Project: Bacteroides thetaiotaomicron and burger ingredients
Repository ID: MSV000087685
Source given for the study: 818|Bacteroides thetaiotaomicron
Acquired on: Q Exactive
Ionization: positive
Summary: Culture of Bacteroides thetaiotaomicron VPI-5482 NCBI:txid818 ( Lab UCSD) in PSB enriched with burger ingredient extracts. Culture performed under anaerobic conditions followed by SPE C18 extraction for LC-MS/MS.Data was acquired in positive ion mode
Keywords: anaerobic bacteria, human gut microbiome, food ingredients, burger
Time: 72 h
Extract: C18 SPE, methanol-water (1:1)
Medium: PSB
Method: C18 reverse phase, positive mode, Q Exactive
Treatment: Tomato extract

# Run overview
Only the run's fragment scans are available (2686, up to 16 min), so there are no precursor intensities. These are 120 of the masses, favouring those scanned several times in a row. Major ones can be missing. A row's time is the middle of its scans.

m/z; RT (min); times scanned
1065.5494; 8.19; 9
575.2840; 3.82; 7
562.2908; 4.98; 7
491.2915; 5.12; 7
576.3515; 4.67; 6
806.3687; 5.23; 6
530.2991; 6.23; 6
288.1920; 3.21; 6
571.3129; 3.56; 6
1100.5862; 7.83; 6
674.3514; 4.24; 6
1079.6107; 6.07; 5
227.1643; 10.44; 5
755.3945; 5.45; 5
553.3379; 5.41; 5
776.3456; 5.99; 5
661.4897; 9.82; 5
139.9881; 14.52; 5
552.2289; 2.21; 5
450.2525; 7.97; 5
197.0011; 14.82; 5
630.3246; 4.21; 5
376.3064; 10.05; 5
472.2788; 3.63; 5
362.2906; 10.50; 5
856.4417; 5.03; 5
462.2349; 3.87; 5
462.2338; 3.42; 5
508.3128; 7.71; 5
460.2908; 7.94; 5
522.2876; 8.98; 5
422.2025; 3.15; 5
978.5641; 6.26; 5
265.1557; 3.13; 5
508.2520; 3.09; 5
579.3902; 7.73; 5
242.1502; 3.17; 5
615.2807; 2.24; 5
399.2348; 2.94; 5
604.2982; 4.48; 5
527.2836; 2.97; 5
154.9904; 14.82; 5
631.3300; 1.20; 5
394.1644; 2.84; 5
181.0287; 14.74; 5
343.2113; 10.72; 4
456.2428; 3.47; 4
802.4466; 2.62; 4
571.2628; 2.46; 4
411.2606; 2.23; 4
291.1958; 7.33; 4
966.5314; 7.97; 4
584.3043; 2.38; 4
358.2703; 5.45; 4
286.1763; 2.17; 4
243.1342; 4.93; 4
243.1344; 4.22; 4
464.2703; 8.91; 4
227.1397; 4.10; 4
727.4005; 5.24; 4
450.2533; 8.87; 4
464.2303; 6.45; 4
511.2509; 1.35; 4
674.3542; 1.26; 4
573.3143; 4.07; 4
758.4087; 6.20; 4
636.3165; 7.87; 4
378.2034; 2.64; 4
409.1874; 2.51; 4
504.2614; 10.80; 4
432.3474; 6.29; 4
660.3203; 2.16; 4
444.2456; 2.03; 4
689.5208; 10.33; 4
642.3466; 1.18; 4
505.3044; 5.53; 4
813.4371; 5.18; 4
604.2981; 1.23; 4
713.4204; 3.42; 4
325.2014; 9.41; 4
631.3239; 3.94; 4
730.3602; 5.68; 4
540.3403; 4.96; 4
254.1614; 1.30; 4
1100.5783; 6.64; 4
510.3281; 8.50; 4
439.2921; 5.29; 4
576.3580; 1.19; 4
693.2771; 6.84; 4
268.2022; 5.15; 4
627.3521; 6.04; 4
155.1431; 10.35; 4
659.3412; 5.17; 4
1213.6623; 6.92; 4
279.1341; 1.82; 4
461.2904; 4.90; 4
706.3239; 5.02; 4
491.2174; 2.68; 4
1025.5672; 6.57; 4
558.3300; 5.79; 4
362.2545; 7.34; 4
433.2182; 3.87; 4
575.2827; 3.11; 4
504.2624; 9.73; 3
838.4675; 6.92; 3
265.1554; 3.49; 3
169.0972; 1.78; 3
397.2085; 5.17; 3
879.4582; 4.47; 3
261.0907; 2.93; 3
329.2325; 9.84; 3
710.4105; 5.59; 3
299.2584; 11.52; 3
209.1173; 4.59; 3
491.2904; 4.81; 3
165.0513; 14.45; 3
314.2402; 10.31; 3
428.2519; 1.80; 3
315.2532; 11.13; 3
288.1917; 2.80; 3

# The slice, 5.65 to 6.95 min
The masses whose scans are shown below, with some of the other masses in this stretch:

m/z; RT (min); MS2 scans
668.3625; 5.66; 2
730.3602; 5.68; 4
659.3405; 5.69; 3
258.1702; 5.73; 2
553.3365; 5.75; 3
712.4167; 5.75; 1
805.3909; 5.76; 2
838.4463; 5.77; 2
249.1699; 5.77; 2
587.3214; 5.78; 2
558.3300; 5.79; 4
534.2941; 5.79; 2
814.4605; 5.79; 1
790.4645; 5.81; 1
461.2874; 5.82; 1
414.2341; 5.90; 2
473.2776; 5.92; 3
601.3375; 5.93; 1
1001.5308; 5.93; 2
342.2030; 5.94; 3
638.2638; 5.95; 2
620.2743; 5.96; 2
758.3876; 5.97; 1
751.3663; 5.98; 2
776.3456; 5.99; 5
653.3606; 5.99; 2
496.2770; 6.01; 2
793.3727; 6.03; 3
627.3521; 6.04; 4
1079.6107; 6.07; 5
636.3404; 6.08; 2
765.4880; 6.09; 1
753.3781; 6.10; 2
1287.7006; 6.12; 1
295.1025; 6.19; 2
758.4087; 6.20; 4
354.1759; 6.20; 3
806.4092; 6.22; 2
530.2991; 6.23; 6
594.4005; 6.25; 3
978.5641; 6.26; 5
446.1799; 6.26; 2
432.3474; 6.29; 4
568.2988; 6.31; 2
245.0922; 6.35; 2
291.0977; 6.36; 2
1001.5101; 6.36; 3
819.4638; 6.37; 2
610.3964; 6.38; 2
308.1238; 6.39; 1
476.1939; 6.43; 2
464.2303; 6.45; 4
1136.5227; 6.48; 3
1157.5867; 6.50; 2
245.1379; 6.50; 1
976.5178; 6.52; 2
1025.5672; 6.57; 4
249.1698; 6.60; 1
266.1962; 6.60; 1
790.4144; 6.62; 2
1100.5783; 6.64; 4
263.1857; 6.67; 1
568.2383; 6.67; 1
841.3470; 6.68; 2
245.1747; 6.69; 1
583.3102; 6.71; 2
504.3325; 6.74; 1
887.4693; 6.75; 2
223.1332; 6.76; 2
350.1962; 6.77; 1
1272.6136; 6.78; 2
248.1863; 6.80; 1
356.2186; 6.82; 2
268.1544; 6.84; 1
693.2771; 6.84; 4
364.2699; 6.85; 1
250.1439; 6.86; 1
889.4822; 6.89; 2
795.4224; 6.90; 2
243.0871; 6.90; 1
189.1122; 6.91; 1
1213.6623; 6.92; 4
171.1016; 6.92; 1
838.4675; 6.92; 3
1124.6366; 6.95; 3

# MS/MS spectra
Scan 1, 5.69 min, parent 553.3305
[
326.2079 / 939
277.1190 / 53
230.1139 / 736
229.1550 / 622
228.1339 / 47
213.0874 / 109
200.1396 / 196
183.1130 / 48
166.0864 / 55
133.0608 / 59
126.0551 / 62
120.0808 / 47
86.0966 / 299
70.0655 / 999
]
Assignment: By mass alone: 126.0551 C6H8NO2+, 86.0966 C5H12N+, 70.0655 C4H8N+. Possible markers: 86.0966 (leucine or isoleucine immonium), 70.0655 (proline immonium).

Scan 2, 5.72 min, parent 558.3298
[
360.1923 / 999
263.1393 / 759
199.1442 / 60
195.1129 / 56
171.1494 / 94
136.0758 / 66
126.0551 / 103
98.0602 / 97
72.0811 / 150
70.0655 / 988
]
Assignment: Likely CC(C)C(N)C(=O)NC(C(=O)N1CCCC1C(=O)N1CCCC1C(=O)NC(Cc1ccccc1)C(=O)O)C(C)C or a close isomer (C29H43N5O6, [M+H]+). (p = 0.77). Likely class: Polypeptides.
Peak assignments: m/z 70.0655 C4H8N+; m/z 72.0811 C4H10N+; m/z 98.0602 C5H8NO+; m/z 126.0551 C6H8NO2+; m/z 136.0758 C8H10NO+; m/z 171.1494 C9H19N2O+; m/z 195.1129 C10H15N2O2+; m/z 199.1442 C10H19N2O2+; m/z 263.1393 C14H19N2O3+; m/z 360.1923 C19H26N3O4+

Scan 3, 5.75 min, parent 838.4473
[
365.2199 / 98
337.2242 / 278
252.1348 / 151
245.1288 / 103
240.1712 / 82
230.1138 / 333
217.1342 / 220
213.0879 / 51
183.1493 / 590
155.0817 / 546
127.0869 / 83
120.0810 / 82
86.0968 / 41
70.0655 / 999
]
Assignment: [M+H]+ of C41H59N9O10; a weak lead is CCC(C)C(NC(=O)C1CCCN1C(=O)CNC(=O)C1CCCN1C(=O)C(Cc1ccccc1)NC(=O)C1CCCN1)C(=O)N1CCCC1C(=O)NC(CC(N)=O)C(=O)O or something close to it. (p = 0.51). Likely class: Peptidomimetics.
Ranked candidates for C41H59N9O10 [M+H]+: CCC(C)C(NC(=O)C1CCCN1C(=O)CNC(=O)C1CCCN1C(=O)C(Cc1ccccc1)NC(=O)C1CCCN1)C(=O)N1CCCC1C(=O)NC(CC(N)=O)C(=O)O 0.42; CC(C)CC(NC(=O)C1CCCN1C(=O)CNC(=O)C1CCCN1C(=O)C(Cc1ccccc1)NC(=O)C1CCCN1)C(=O)N1CCCC1C(=O)NC(CC(N)=O)C(=O)O (in silico) 0.03; something else 0.55
Peak assignments: m/z 70.0655 C4H8N+; m/z 86.0968 C5H12N+; m/z 120.0810 C8H10N+; m/z 127.0869 C6H11N2O+; m/z 155.0817 C7H11N2O2+; m/z 183.1493 C10H19N2O+; m/z 217.1342 C13H17N2O+; m/z 230.1138 C9H16N3O4+; m/z 240.1712 C12H22N3O2+; m/z 245.1288 C14H17N2O2+; m/z 252.1348 C12H18N3O3+; m/z 337.2242 C17H29N4O3+

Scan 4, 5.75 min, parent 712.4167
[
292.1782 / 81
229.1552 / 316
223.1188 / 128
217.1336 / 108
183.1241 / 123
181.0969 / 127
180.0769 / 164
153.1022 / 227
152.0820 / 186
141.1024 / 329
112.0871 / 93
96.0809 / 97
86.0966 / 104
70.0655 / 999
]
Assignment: By mass alone: 153.1022 C8H13N2O+, 152.0820 C7H10N3O+, 141.1024 C7H13N2O+, 112.0871 C5H10N3+, 96.0809 C6H10N+, 86.0966 C5H12N+, 70.0655 C4H8N+. Possible markers: 70.0655 (proline immonium).

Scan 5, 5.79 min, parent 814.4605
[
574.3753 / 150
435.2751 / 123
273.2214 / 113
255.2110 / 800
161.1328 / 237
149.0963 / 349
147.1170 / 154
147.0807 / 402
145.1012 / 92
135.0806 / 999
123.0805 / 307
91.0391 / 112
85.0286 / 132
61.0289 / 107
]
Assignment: By mass alone: 161.1328 C12H17+, 149.0963 C10H13O+, 147.1170 C11H15+, 145.1012 C11H13+, 135.0806 C9H11O+, 123.0805 C8H11O+, 91.0391 C3H7O3+, 85.0286 C4H5O2+, 61.0289 C2H5O2+.

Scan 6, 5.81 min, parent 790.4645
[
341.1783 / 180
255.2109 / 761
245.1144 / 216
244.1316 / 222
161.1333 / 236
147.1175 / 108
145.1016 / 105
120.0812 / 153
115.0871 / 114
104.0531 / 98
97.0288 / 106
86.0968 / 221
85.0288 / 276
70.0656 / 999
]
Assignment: By mass alone: 147.1175 C11H15+, 145.1016 C11H13+, 120.0812 C8H10N+, 115.0871 C5H11N2O+, 97.0288 C5H5O2+, 86.0968 C5H12N+, 85.0288 C4H5O2+, 70.0656 C4H8N+. Possible markers: 120.0812 (phenylalanine immonium), 86.0968 (leucine or isoleucine immonium), 70.0656 (proline immonium).

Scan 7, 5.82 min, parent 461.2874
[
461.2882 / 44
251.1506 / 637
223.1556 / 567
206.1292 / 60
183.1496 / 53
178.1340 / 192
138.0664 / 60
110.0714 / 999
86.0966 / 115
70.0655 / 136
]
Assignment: Ranked ion formulas (unconfirmed): C23H37N6O4+ 0.22. By mass alone: 138.0664 C6H8N3O+, 110.0714 C5H8N3+, 86.0966 C5H12N+, 70.0655 C4H8N+. Possible markers: 110.0714 (histidine immonium).

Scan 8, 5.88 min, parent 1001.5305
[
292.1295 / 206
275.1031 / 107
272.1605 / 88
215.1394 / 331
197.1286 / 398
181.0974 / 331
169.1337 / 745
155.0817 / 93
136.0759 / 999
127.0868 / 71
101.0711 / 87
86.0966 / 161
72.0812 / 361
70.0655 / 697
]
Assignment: Likely CC(C)CC(NC(=O)C(NC(=O)C1CCCN1C(=O)C(CCC(=O)O)NC(=O)C(CCC(N)=O)NC(=O)C(N)Cc1ccc(O)cc1)C(C)C)C(=O)NCC(=O)N1CCCC1C(=O)NC(C(=O)O)C(C)C or a close isomer (C47H72N10O14, [M+H]+). (p = 0.74). Likely class: Carboxylic acids and derivatives.
Peak assignments: m/z 70.0655 C4H8N+; m/z 72.0812 C4H10N+; m/z 86.0966 C5H12N+; m/z 101.0711 C4H9N2O+; m/z 127.0868 C6H11N2O+; m/z 136.0759 C8H10NO+; m/z 155.0817 C7H11N2O2+; m/z 169.1337 C9H17N2O+; m/z 181.0974 C9H13N2O2+; m/z 197.1286 C10H17N2O2+; m/z 215.1394 C10H19N2O3+; m/z 272.1605 C12H22N3O4+; m/z 292.1295 C14H18N3O4+

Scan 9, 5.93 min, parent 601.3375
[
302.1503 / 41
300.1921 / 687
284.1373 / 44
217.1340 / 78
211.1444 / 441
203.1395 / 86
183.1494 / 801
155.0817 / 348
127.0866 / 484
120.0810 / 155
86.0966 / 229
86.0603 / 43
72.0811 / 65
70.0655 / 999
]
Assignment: Ion formula probably C30H45N6O7+. A better scan would help confirm this. (p = 0.62).
Peak assignments: m/z 70.0655 C4H8N+; m/z 72.0811 C4H10N+; m/z 86.0603 C4H8NO+; m/z 86.0966 C5H12N+; m/z 120.0810 C8H10N+; m/z 127.0866 C6H11N2O+; m/z 155.0817 C7H11N2O2+; m/z 183.1494 C10H19N2O+; m/z 203.1395 C9H19N2O3+; m/z 211.1444 C11H19N2O2+; m/z 217.1340 C13H17N2O+; m/z 300.1921 C14H26N3O4+; m/z 302.1503 C16H20N3O3+

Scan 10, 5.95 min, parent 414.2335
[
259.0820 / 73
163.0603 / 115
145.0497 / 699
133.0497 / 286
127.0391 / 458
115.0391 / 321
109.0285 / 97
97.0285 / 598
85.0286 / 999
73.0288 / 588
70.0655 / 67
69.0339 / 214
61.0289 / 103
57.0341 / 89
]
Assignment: [M+NH4]+ of C17H32O10; a weak lead is hexyl 6-O-pentopyranosylhexopyranoside, CCCCCCOC1OC(COC2OCC(O)C(O)C2O)C(O)C(O)C1O or something close to it. (p = 0.62). Likely class: Fatty Acyls.
Peak assignments: m/z 57.0341 C3H5O+; m/z 61.0289 C2H5O2+; m/z 69.0339 C4H5O+; m/z 73.0288 C3H5O2+; m/z 85.0286 C4H5O2+; m/z 97.0285 C5H5O2+; m/z 109.0285 C6H5O2+; m/z 115.0391 C5H7O3+; m/z 127.0391 C6H7O3+; m/z 133.0497 C5H9O4+; m/z 145.0497 C6H9O4+; m/z 163.0603 C6H11O5+

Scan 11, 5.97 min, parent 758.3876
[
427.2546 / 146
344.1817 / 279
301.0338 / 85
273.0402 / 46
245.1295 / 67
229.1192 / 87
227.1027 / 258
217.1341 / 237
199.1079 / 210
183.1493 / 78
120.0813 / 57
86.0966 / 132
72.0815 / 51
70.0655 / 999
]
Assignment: By mass alone: 120.0813 C8H10N+, 86.0966 C5H12N+, 72.0815 C4H10N+, 70.0655 C4H8N+. Possible markers: 70.0655 (proline immonium).

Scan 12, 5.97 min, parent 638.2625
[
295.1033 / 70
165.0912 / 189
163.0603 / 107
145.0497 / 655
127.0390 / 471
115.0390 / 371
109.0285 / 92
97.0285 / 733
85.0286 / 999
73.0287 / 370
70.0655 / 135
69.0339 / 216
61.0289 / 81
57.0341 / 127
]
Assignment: [M+NH4]+ of C27H40O16; a weak lead is C=CCc1ccc(OC2OC(COC3OCC(O)C(O)C3O)C(O)C(O)C2OC2OC(CO)C(O)C(O)C2O)c(OC)c1 or something close to it. (p = 0.52).
Ranked candidates for C27H40O16 [M+NH4]+: C=CCc1ccc(OC2OC(COC3OCC(O)C(O)C3O)C(O)C(O)C2OC2OC(CO)C(O)C(O)C2O)c(OC)c1 0.23; something else 0.77
Peak assignments: m/z 57.0341 C3H5O+; m/z 61.0289 C2H5O2+; m/z 69.0339 C4H5O+; m/z 73.0287 C3H5O2+; m/z 85.0286 C4H5O2+; m/z 97.0285 C5H5O2+; m/z 109.0285 C6H5O2+; m/z 115.0390 C5H7O3+; m/z 127.0390 C6H7O3+; m/z 145.0497 C6H9O4+; m/z 163.0603 C6H11O5+; m/z 165.0912 C10H13O2+; m/z 295.1033 C11H19O9+

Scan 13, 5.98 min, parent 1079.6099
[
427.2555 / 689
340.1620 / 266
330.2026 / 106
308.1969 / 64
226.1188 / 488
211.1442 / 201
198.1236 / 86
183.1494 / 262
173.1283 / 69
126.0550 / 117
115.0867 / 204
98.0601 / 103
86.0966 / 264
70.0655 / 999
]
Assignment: Ion formula probably C49H83N12O15+. (p = 0.64).
Peak assignments: m/z 70.0655 C4H8N+; m/z 86.0966 C5H12N+; m/z 98.0601 C5H8NO+; m/z 115.0867 C5H11N2O+; m/z 126.0550 C6H8NO2+; m/z 173.1283 C8H17N2O2+; m/z 183.1494 C10H19N2O+; m/z 198.1236 C9H16N3O2+; m/z 211.1442 C11H19N2O2+; m/z 226.1188 C10H16N3O3+; m/z 308.1969 C16H26N3O3+

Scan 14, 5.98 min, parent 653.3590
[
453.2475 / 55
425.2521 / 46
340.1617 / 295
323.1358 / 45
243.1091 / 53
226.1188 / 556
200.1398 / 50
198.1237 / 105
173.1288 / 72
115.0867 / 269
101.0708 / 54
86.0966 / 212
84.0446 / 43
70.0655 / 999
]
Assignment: Likely formula C29H48N8O9 ([M+H]+, ion C29H49N8O9+). (p = 0.89).
Peak assignments: m/z 70.0655 C4H8N+; m/z 84.0446 C4H6NO+; m/z 86.0966 C5H12N+; m/z 101.0708 C4H9N2O+; m/z 115.0867 C5H11N2O+; m/z 173.1288 C8H17N2O2+; m/z 198.1237 C9H16N3O2+; m/z 200.1398 C9H18N3O2+; m/z 226.1188 C10H16N3O3+; m/z 243.1091 C9H15N4O4+

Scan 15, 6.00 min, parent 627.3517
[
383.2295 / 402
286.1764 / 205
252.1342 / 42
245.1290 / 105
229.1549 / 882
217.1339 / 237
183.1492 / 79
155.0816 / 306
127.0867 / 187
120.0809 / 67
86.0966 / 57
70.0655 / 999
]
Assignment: Likely Isoleucine, L-prolyl-phenylalanyl-prolylglycyl-prolyl-, CCC(C)C(NC(=O)C1CCCN1C(=O)CNC(=O)C1CCCN1C(=O)C(Cc1ccccc1)NC(=O)C1CCCN1)C(=O)O or a close isomer (C32H46N6O7, [M+H]+). (p = 0.74). Likely class: Polypeptides.
Peak assignments: m/z 70.0655 C4H8N+; m/z 86.0966 C5H12N+; m/z 120.0809 C8H10N+; m/z 127.0867 C6H11N2O+; m/z 155.0816 C7H11N2O2+; m/z 183.1492 C10H19N2O+; m/z 217.1339 C13H17N2O+; m/z 229.1549 C11H21N2O3+; m/z 245.1290 C14H17N2O2+; m/z 252.1342 C12H18N3O3+; m/z 286.1764 C13H24N3O4+; m/z 383.2295 C18H31N4O5+

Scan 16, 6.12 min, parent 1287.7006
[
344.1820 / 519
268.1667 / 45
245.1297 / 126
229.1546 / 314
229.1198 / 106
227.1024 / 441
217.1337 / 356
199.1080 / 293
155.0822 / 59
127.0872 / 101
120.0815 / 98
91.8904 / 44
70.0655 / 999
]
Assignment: By mass alone: 155.0822 C7H11N2O2+, 127.0872 C6H11N2O+, 120.0815 C8H10N+, 70.0655 C4H8N+. Possible markers: 70.0655 (proline immonium).

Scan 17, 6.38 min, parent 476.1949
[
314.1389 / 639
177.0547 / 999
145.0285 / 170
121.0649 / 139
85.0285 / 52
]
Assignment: Ranked ion formulas (unconfirmed): C23H31N3O6P+ 0.52. The first would be C23H30N3O6P as [M+H]+. If C23H31N3O6P+: peaks explained: 177.0547 C10H9O3+, 145.0285 C9H5O2+, 121.0649 C8H9O+, 85.0285 C4H5O2+.

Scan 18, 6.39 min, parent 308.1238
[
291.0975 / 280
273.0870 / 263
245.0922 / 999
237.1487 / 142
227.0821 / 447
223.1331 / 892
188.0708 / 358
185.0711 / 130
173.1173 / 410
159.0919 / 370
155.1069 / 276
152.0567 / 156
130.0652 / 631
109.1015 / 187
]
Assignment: Ion formula probably C14H18N3O5+. (p = 0.89).
Peak assignments: m/z 109.1015 C8H13+; m/z 130.0652 C9H8N+; m/z 155.1069 C9H15O2+; m/z 159.0919 C10H11N2+; m/z 185.0711 C11H9N2O+; m/z 188.0708 C11H10NO2+; m/z 227.0821 C13H11N2O2+; m/z 245.0922 C13H13N2O3+; m/z 273.0870 C14H13N2O4+; m/z 291.0975 C14H15N2O5+

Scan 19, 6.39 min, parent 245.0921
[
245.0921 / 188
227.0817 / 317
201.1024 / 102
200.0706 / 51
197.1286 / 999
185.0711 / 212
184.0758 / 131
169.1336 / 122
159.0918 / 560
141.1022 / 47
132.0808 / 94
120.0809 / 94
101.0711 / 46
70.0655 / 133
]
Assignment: Ion formula probably C13H13N2O3+. (p = 0.74).
Peak assignments: m/z 70.0655 C4H8N+; m/z 120.0809 C8H10N+; m/z 132.0808 C9H10N+; m/z 159.0918 C10H11N2+; m/z 184.0758 C12H10NO+; m/z 185.0711 C11H9N2O+; m/z 200.0706 C12H10NO2+; m/z 201.1024 C12H13N2O+; m/z 227.0817 C13H11N2O2+; m/z 245.0921 C13H13N2O3+ precursor

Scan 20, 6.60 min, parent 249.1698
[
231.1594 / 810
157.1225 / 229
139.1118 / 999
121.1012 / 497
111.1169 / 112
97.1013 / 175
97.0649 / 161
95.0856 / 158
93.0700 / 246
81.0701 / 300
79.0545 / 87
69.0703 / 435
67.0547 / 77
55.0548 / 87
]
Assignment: Likely formula C12H24O5 ([M+H]+, ion C12H25O5+). (p = 0.99). Likely class: Fatty Acyls.
Peak assignments: m/z 55.0548 C4H7+; m/z 67.0547 C5H7+; m/z 69.0703 C5H9+; m/z 79.0545 C6H7+; m/z 81.0701 C6H9+; m/z 93.0700 C7H9+; m/z 95.0856 C7H11+; m/z 97.0649 C6H9O+; m/z 97.1013 C7H13+; m/z 111.1169 C8H15+; m/z 121.1012 C9H13+; m/z 139.1118 C9H15O+; m/z 157.1225 C9H17O2+; m/z 231.1594 C12H23O4+

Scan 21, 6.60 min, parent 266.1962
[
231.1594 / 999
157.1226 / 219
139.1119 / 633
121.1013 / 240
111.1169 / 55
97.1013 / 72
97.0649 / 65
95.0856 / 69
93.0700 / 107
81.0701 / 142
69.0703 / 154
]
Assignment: Appears at about the same time as scan 20, and the two masses fit one molecule, C12H24O5, as [M+H]+ there and [M+NH4]+ here. Tentatively the lipid MG 9:0;O (C12H24O5, [M+NH4]+). (p = 0.64).
Peak assignments: m/z 69.0703 C5H9+; m/z 81.0701 C6H9+; m/z 93.0700 C7H9+; m/z 95.0856 C7H11+; m/z 97.0649 C6H9O+; m/z 97.1013 C7H13+; m/z 111.1169 C8H15+; m/z 121.1013 C9H13+; m/z 139.1119 C9H15O+; m/z 157.1226 C9H17O2+; m/z 231.1594 C12H23O4+

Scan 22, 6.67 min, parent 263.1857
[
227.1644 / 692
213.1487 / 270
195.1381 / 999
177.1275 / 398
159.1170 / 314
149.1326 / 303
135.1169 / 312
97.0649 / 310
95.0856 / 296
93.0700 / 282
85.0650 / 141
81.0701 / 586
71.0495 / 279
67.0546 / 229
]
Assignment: Likely formula C13H26O5 ([M+H]+, ion C13H27O5+). (p = 0.99).
Peak assignments: m/z 67.0546 C5H7+; m/z 71.0495 C4H7O+; m/z 81.0701 C6H9+; m/z 85.0650 C5H9O+; m/z 93.0700 C7H9+; m/z 95.0856 C7H11+; m/z 97.0649 C6H9O+; m/z 135.1169 C10H15+; m/z 149.1326 C11H17+; m/z 159.1170 C12H15+; m/z 177.1275 C12H17O+; m/z 195.1381 C12H19O2+; m/z 213.1487 C12H21O3+; m/z 227.1644 C13H23O3+

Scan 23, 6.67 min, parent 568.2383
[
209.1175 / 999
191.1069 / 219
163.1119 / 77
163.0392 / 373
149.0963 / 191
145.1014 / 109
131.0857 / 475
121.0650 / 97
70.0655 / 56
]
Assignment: [M+NH4]+ of C27H34O12; a weak lead is O=C(O)CC1CCC(=O)C1CC=CCCOC1OC(COC(=O)C=Cc2ccc(O)c(O)c2)C(O)C(O)C1O or something close to it. (p = 0.52). Likely class: Fatty Acyls.
Ranked candidates for C27H34O12 [M+NH4]+: O=C(O)CC1CCC(=O)C1CC=CCCOC1OC(COC(=O)C=Cc2ccc(O)c(O)c2)C(O)C(O)C1O 0.18; CC(C=CCC1C(=O)CCC1CC(=O)O)OC1OC(COC(=O)C=Cc2ccc(O)c(O)c2)C(O)C(O)C1O (in silico) 0.03; something else 0.79
Peak assignments: m/z 121.0650 C8H9O+; m/z 131.0857 C10H11+; m/z 145.1014 C11H13+; m/z 149.0963 C10H13O+; m/z 163.0392 C9H7O3+; m/z 163.1119 C11H15O+; m/z 191.1069 C12H15O2+; m/z 209.1175 C12H17O3+

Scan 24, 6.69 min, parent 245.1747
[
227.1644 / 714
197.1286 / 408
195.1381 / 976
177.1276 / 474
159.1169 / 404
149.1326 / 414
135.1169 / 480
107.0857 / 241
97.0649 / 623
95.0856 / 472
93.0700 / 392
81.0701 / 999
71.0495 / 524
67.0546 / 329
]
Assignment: Appears at about the same time as scan 22, and together they fit one molecule, C13H26O5, as [M+H]+ there and [M+H-H2O]+ here. That would make the ion C13H25O4+.
Peak assignments: m/z 67.0546 C5H7+; m/z 71.0495 C4H7O+; m/z 81.0701 C6H9+; m/z 93.0700 C7H9+; m/z 95.0856 C7H11+; m/z 97.0649 C6H9O+; m/z 107.0857 C8H11+; m/z 135.1169 C10H15+; m/z 149.1326 C11H17+; m/z 159.1169 C12H15+; m/z 177.1276 C12H17O+; m/z 195.1381 C12H19O2+; m/z 227.1644 C13H23O3+

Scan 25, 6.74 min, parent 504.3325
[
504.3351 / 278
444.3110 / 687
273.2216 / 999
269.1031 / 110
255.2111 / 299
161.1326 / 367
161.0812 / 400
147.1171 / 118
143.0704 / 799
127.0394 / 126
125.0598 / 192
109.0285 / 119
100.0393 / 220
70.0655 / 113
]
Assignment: Level 4: C29H46NO6+.
Peak assignments: m/z 70.0655 C4H8N+; m/z 100.0393 C4H6NO2+; m/z 109.0285 C6H5O2+; m/z 125.0598 C7H9O2+; m/z 127.0394 C6H7O3+; m/z 143.0704 C7H11O3+; m/z 147.1171 C11H15+; m/z 161.0812 C7H13O4+; m/z 161.1326 C12H17+; m/z 255.2111 C19H27+; m/z 269.1031 C13H17O6+; m/z 273.2216 C19H29O+; m/z 444.3110 C27H42NO4+; m/z 504.3351 C29H46NO6+ precursor

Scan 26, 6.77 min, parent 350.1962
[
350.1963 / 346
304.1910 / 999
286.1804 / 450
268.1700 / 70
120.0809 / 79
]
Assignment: Likely formula C19H27NO5 ([M+H]+, ion C19H28NO5+). (p = 0.92). Likely class: Carboxylic acids and derivatives.
Peak assignments: m/z 120.0809 C8H10N+; m/z 268.1700 C18H22NO+; m/z 286.1804 C18H24NO2+; m/z 304.1910 C18H26NO3+; m/z 350.1963 C19H28NO5+ precursor

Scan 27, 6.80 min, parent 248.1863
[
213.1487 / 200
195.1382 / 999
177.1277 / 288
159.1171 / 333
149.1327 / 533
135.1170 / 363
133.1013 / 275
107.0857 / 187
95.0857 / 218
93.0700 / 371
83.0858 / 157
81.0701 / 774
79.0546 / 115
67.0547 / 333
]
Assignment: Likely formula C12H22O4 ([M+NH4]+, ion C12H26NO4+). (p = 0.98).
Peak assignments: m/z 67.0547 C5H7+; m/z 79.0546 C6H7+; m/z 81.0701 C6H9+; m/z 83.0858 C6H11+; m/z 93.0700 C7H9+; m/z 95.0857 C7H11+; m/z 107.0857 C8H11+; m/z 133.1013 C10H13+; m/z 135.1170 C10H15+; m/z 149.1327 C11H17+; m/z 159.1171 C12H15+; m/z 177.1277 C12H17O+; m/z 195.1382 C12H19O2+; m/z 213.1487 C12H21O3+

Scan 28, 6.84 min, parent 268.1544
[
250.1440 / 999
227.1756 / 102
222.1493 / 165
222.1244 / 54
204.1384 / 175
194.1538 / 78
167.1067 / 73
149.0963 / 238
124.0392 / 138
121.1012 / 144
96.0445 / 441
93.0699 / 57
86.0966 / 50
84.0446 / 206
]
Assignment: Composition C14H22NO4+; not identified further. (p = 0.97).
Peak assignments: m/z 84.0446 C4H6NO+; m/z 86.0966 C5H12N+; m/z 93.0699 C7H9+; m/z 96.0445 C5H6NO+; m/z 121.1012 C9H13+; m/z 124.0392 C6H6NO2+; m/z 149.0963 C10H13O+; m/z 167.1067 C10H15O2+; m/z 194.1538 C12H20NO+; m/z 204.1384 C13H18NO+; m/z 222.1493 C13H20NO2+; m/z 250.1440 C14H20NO3+

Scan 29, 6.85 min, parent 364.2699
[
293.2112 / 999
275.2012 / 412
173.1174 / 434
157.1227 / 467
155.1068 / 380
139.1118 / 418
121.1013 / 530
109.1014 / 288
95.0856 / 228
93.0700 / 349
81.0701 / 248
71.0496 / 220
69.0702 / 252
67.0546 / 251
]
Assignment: Likely formula C18H34O6 ([M+NH4]+, ion C18H38NO6+). (p = 0.99).
Peak assignments: m/z 67.0546 C5H7+; m/z 69.0702 C5H9+; m/z 71.0496 C4H7O+; m/z 81.0701 C6H9+; m/z 93.0700 C7H9+; m/z 95.0856 C7H11+; m/z 109.1014 C8H13+; m/z 121.1013 C9H13+; m/z 139.1118 C9H15O+; m/z 155.1068 C9H15O2+; m/z 157.1227 C9H17O2+; m/z 173.1174 C9H17O3+; m/z 275.2012 C18H27O2+; m/z 293.2112 C18H29O3+

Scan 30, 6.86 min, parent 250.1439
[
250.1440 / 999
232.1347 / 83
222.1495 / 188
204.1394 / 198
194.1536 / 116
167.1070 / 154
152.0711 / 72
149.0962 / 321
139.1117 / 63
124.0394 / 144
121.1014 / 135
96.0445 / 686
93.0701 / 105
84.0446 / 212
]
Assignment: Composition C14H20NO3+; not identified further. (p = 1.00).
Peak assignments: m/z 84.0446 C4H6NO+; m/z 93.0701 C7H9+; m/z 96.0445 C5H6NO+; m/z 121.1014 C9H13+; m/z 124.0394 C6H6NO2+; m/z 139.1117 C9H15O+; m/z 149.0962 C10H13O+; m/z 152.0711 C8H10NO2+; m/z 167.1070 C10H15O2+; m/z 194.1536 C12H20NO+; m/z 204.1394 C13H18NO+; m/z 222.1495 C13H20NO2+; m/z 250.1440 C14H20NO3+ precursor

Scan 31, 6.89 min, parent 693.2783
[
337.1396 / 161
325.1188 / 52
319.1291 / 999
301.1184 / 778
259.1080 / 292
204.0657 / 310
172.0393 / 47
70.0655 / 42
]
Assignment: Ion formula probably C35H41N4O11+. (p = 0.74). Likely class: Tetrapyrroles and derivatives.
Peak assignments: m/z 70.0655 C4H8N+; m/z 172.0393 C10H6NO2+; m/z 204.0657 C11H10NO3+; m/z 259.1080 C14H15N2O3+; m/z 301.1184 C16H17N2O4+; m/z 319.1291 C16H19N2O5+; m/z 325.1188 C18H17N2O4+; m/z 337.1396 C16H21N2O6+

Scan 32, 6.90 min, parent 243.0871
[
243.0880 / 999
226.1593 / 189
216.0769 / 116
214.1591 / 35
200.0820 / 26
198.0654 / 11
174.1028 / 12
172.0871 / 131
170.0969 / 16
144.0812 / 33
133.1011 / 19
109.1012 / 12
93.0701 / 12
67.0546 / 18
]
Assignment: Ion formula probably C12H11N4O2+. (p = 0.88). Likely class: Pteridines and derivatives. A better scan would help confirm this.
Peak assignments: m/z 67.0546 C5H7+; m/z 144.0812 C10H10N+; m/z 172.0871 C10H10N3+; m/z 198.0654 C11H8N3O+; m/z 200.0820 C11H10N3O+; m/z 216.0769 C11H10N3O2+; m/z 243.0880 C12H11N4O2+ precursor

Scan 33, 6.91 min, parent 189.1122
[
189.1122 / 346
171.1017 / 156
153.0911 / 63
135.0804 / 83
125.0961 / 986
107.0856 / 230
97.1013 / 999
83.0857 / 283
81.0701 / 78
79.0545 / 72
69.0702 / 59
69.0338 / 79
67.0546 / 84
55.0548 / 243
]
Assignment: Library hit: Azelaic acid; C9H16O4; [M+H]+; O=C(O)CCCCCCCC(=O)O. (Lipids and lipid-like molecules / Fatty Acyls).
Peak assignments: m/z 55.0548 C4H7+; m/z 67.0546 C5H7+; m/z 69.0338 C4H5O+; m/z 69.0702 C5H9+; m/z 79.0545 C6H7+; m/z 81.0701 C6H9+; m/z 83.0857 C6H11+; m/z 97.1013 C7H13+; m/z 107.0856 C8H11+; m/z 125.0961 C8H13O+; m/z 135.0804 C9H11O+; m/z 153.0911 C9H13O2+; m/z 171.1017 C9H15O3+; m/z 189.1122 C9H17O4+ precursor

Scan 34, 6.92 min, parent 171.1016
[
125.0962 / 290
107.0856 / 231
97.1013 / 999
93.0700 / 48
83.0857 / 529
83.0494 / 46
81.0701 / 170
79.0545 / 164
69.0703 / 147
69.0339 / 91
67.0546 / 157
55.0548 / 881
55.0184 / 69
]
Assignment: Comes out with scan 33, and the two masses fit one molecule, C9H16O4, as [M+H]+ there and [M+H-H2O]+ here. The ion is then C9H15O3+.
Peak assignments: m/z 55.0184 C3H3O+; m/z 55.0548 C4H7+; m/z 67.0546 C5H7+; m/z 69.0339 C4H5O+; m/z 69.0703 C5H9+; m/z 79.0545 C6H7+; m/z 81.0701 C6H9+; m/z 83.0494 C5H7O+; m/z 83.0857 C6H11+; m/z 93.0700 C7H9+; m/z 97.1013 C7H13+; m/z 107.0856 C8H11+; m/z 125.0962 C8H13O+

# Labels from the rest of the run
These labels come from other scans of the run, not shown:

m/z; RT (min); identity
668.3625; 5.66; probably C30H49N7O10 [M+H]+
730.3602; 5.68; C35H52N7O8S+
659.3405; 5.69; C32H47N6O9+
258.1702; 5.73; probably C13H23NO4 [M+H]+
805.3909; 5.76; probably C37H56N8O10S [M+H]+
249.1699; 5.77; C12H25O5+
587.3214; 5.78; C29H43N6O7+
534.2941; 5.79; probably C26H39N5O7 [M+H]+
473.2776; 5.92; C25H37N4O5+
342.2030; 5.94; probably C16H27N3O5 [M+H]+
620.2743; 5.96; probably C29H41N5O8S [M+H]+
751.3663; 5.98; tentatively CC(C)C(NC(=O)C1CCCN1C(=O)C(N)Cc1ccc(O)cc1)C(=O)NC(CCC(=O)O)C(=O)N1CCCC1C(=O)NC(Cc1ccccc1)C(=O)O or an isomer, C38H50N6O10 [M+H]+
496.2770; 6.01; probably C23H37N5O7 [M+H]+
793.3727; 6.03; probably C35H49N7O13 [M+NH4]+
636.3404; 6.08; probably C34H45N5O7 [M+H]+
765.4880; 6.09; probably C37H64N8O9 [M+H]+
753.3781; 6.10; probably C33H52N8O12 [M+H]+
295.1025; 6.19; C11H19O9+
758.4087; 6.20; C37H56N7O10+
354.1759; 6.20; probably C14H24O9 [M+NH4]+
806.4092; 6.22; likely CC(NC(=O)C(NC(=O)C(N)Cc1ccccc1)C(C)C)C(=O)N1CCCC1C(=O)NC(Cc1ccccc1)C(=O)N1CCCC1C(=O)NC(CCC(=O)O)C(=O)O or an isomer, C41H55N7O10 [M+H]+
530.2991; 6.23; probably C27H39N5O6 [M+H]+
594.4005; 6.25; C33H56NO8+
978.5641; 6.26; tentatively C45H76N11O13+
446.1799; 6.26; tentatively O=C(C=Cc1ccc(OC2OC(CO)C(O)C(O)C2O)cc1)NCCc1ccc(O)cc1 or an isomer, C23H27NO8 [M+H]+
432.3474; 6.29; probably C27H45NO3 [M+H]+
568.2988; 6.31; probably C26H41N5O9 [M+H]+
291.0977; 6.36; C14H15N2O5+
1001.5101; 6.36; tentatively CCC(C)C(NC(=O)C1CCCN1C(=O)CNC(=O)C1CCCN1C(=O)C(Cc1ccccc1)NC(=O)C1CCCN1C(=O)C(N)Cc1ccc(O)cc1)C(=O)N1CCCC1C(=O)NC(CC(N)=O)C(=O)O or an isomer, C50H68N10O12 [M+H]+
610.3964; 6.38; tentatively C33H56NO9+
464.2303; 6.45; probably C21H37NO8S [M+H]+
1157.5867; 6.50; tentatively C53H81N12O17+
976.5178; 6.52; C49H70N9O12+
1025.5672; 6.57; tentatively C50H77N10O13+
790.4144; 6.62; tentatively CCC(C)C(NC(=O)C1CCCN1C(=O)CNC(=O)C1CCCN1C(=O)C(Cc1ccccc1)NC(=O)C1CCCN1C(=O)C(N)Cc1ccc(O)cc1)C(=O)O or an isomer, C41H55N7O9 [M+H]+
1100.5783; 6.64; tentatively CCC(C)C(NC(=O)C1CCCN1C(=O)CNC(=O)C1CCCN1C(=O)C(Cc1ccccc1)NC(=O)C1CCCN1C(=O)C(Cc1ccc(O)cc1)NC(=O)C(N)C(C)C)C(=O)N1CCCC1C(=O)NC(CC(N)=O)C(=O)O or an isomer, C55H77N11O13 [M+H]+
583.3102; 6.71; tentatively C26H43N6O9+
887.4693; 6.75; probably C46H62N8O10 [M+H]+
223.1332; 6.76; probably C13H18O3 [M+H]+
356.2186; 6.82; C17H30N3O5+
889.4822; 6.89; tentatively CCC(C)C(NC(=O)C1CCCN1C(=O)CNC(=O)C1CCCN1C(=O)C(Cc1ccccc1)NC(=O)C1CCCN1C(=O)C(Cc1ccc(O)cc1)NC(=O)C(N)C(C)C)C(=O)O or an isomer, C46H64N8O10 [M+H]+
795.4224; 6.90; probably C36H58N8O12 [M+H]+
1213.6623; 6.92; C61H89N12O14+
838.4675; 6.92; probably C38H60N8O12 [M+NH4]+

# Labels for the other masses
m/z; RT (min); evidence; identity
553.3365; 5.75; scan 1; unlabelled
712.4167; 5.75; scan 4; unlabelled
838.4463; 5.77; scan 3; tentatively CCC(C)C(NC(=O)C1CCCN1C(=O)CNC(=O)C1CCCN1C(=O)C(Cc1ccccc1)NC(=O)C1CCCN1)C(=O)N1CCCC1C(=O)NC(CC(N)=O)C(=O)O or an isomer, C41H59N9O10 [M+H]+
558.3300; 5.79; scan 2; likely CC(C)C(N)C(=O)NC(C(=O)N1CCCC1C(=O)N1CCCC1C(=O)NC(Cc1ccccc1)C(=O)O)C(C)C or an isomer, C29H43N5O6 [M+H]+
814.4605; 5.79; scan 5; unlabelled
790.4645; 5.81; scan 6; unlabelled
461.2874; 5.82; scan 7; unlabelled
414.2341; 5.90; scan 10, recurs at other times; tentatively hexyl 6-O-pentopyranosylhexopyranoside or an isomer, C17H32O10 [M+NH4]+ (perhaps background, or a peak's tail)
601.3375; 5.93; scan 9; tentatively C30H45N6O7+
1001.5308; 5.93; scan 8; likely CC(C)CC(NC(=O)C(NC(=O)C1CCCN1C(=O)C(CCC(=O)O)NC(=O)C(CCC(N)=O)NC(=O)C(N)Cc1ccc(O)cc1)C(C)C)C(=O)NCC(=O)N1CCCC1C(=O)NC(C(=O)O)C(C)C or an isomer, C47H72N10O14 [M+H]+
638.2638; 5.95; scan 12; tentatively C=CCc1ccc(OC2OC(COC3OCC(O)C(O)C3O)C(O)C(O)C2OC2OC(CO)C(O)C(O)C2O)c(OC)c1 or an isomer, C27H40O16 [M+NH4]+
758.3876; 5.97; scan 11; unlabelled
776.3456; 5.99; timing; probably [M+H]+ of the molecule that gives 793.3727 (C35H49N7O13)
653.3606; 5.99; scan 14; probably C29H48N8O9 [M+H]+
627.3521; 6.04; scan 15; likely Isoleucine, L-prolyl-phenylalanyl-prolylglycyl-prolyl- or an isomer, C32H46N6O7 [M+H]+
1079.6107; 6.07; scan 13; tentatively C49H83N12O15+
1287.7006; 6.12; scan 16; unlabelled
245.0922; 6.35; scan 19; tentatively C13H13N2O3+
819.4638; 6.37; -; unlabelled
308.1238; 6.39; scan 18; tentatively C14H18N3O5+
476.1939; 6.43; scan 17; unlabelled
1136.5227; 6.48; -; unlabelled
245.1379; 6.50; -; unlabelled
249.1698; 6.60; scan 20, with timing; probably [M+H]+ of the molecule that gives 266.1962 (tentatively MG 9:0;O)
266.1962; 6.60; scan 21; tentatively MG 9:0;O, C12H24O5 [M+NH4]+
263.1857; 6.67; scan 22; probably C13H26O5 [M+H]+
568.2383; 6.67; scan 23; tentatively O=C(O)CC1CCC(=O)C1CC=CCCOC1OC(COC(=O)C=Cc2ccc(O)c(O)c2)C(O)C(O)C1O or an isomer, C27H34O12 [M+NH4]+
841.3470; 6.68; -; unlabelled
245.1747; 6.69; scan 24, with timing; probably [M+H-H2O]+ of the molecule that gives 263.1857 (C13H26O5)
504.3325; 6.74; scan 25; C29H46NO6+
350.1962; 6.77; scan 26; probably C19H27NO5 [M+H]+
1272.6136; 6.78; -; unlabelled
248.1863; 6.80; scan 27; probably C12H22O4 [M+NH4]+
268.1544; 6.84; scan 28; C14H22NO4+
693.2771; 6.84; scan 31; tentatively C35H41N4O11+
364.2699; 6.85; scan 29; probably C18H34O6 [M+NH4]+
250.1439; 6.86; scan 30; C14H20NO3+
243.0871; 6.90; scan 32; tentatively C12H11N4O2+
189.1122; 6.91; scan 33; putatively Azelaic acid, C9H16O4 [M+H]+
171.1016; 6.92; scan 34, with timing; probably [M+H-H2O]+ of the molecule that gives 189.1122 (putatively Azelaic acid)
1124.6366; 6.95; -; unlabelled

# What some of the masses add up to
- At 6.03 min, 2 masses probably come from one molecule, C35H49N7O13: 793.3727 [M+NH4]+ and 776.3456 [M+H]+.
- At 6.60 min, 2 masses probably come from one molecule, tentatively MG 9:0;O (C12H24O5): 266.1962 [M+NH4]+ and 249.1698 [M+H]+.
- At 6.67 min, 2 masses probably come from one molecule, C13H26O5: 263.1857 [M+H]+ and 245.1747 [M+H-H2O]+.
- At 6.91 min, 2 masses probably come from one molecule, putatively Azelaic acid (C9H16O4): 189.1122 [M+H]+ and 171.1016 [M+H-H2O]+.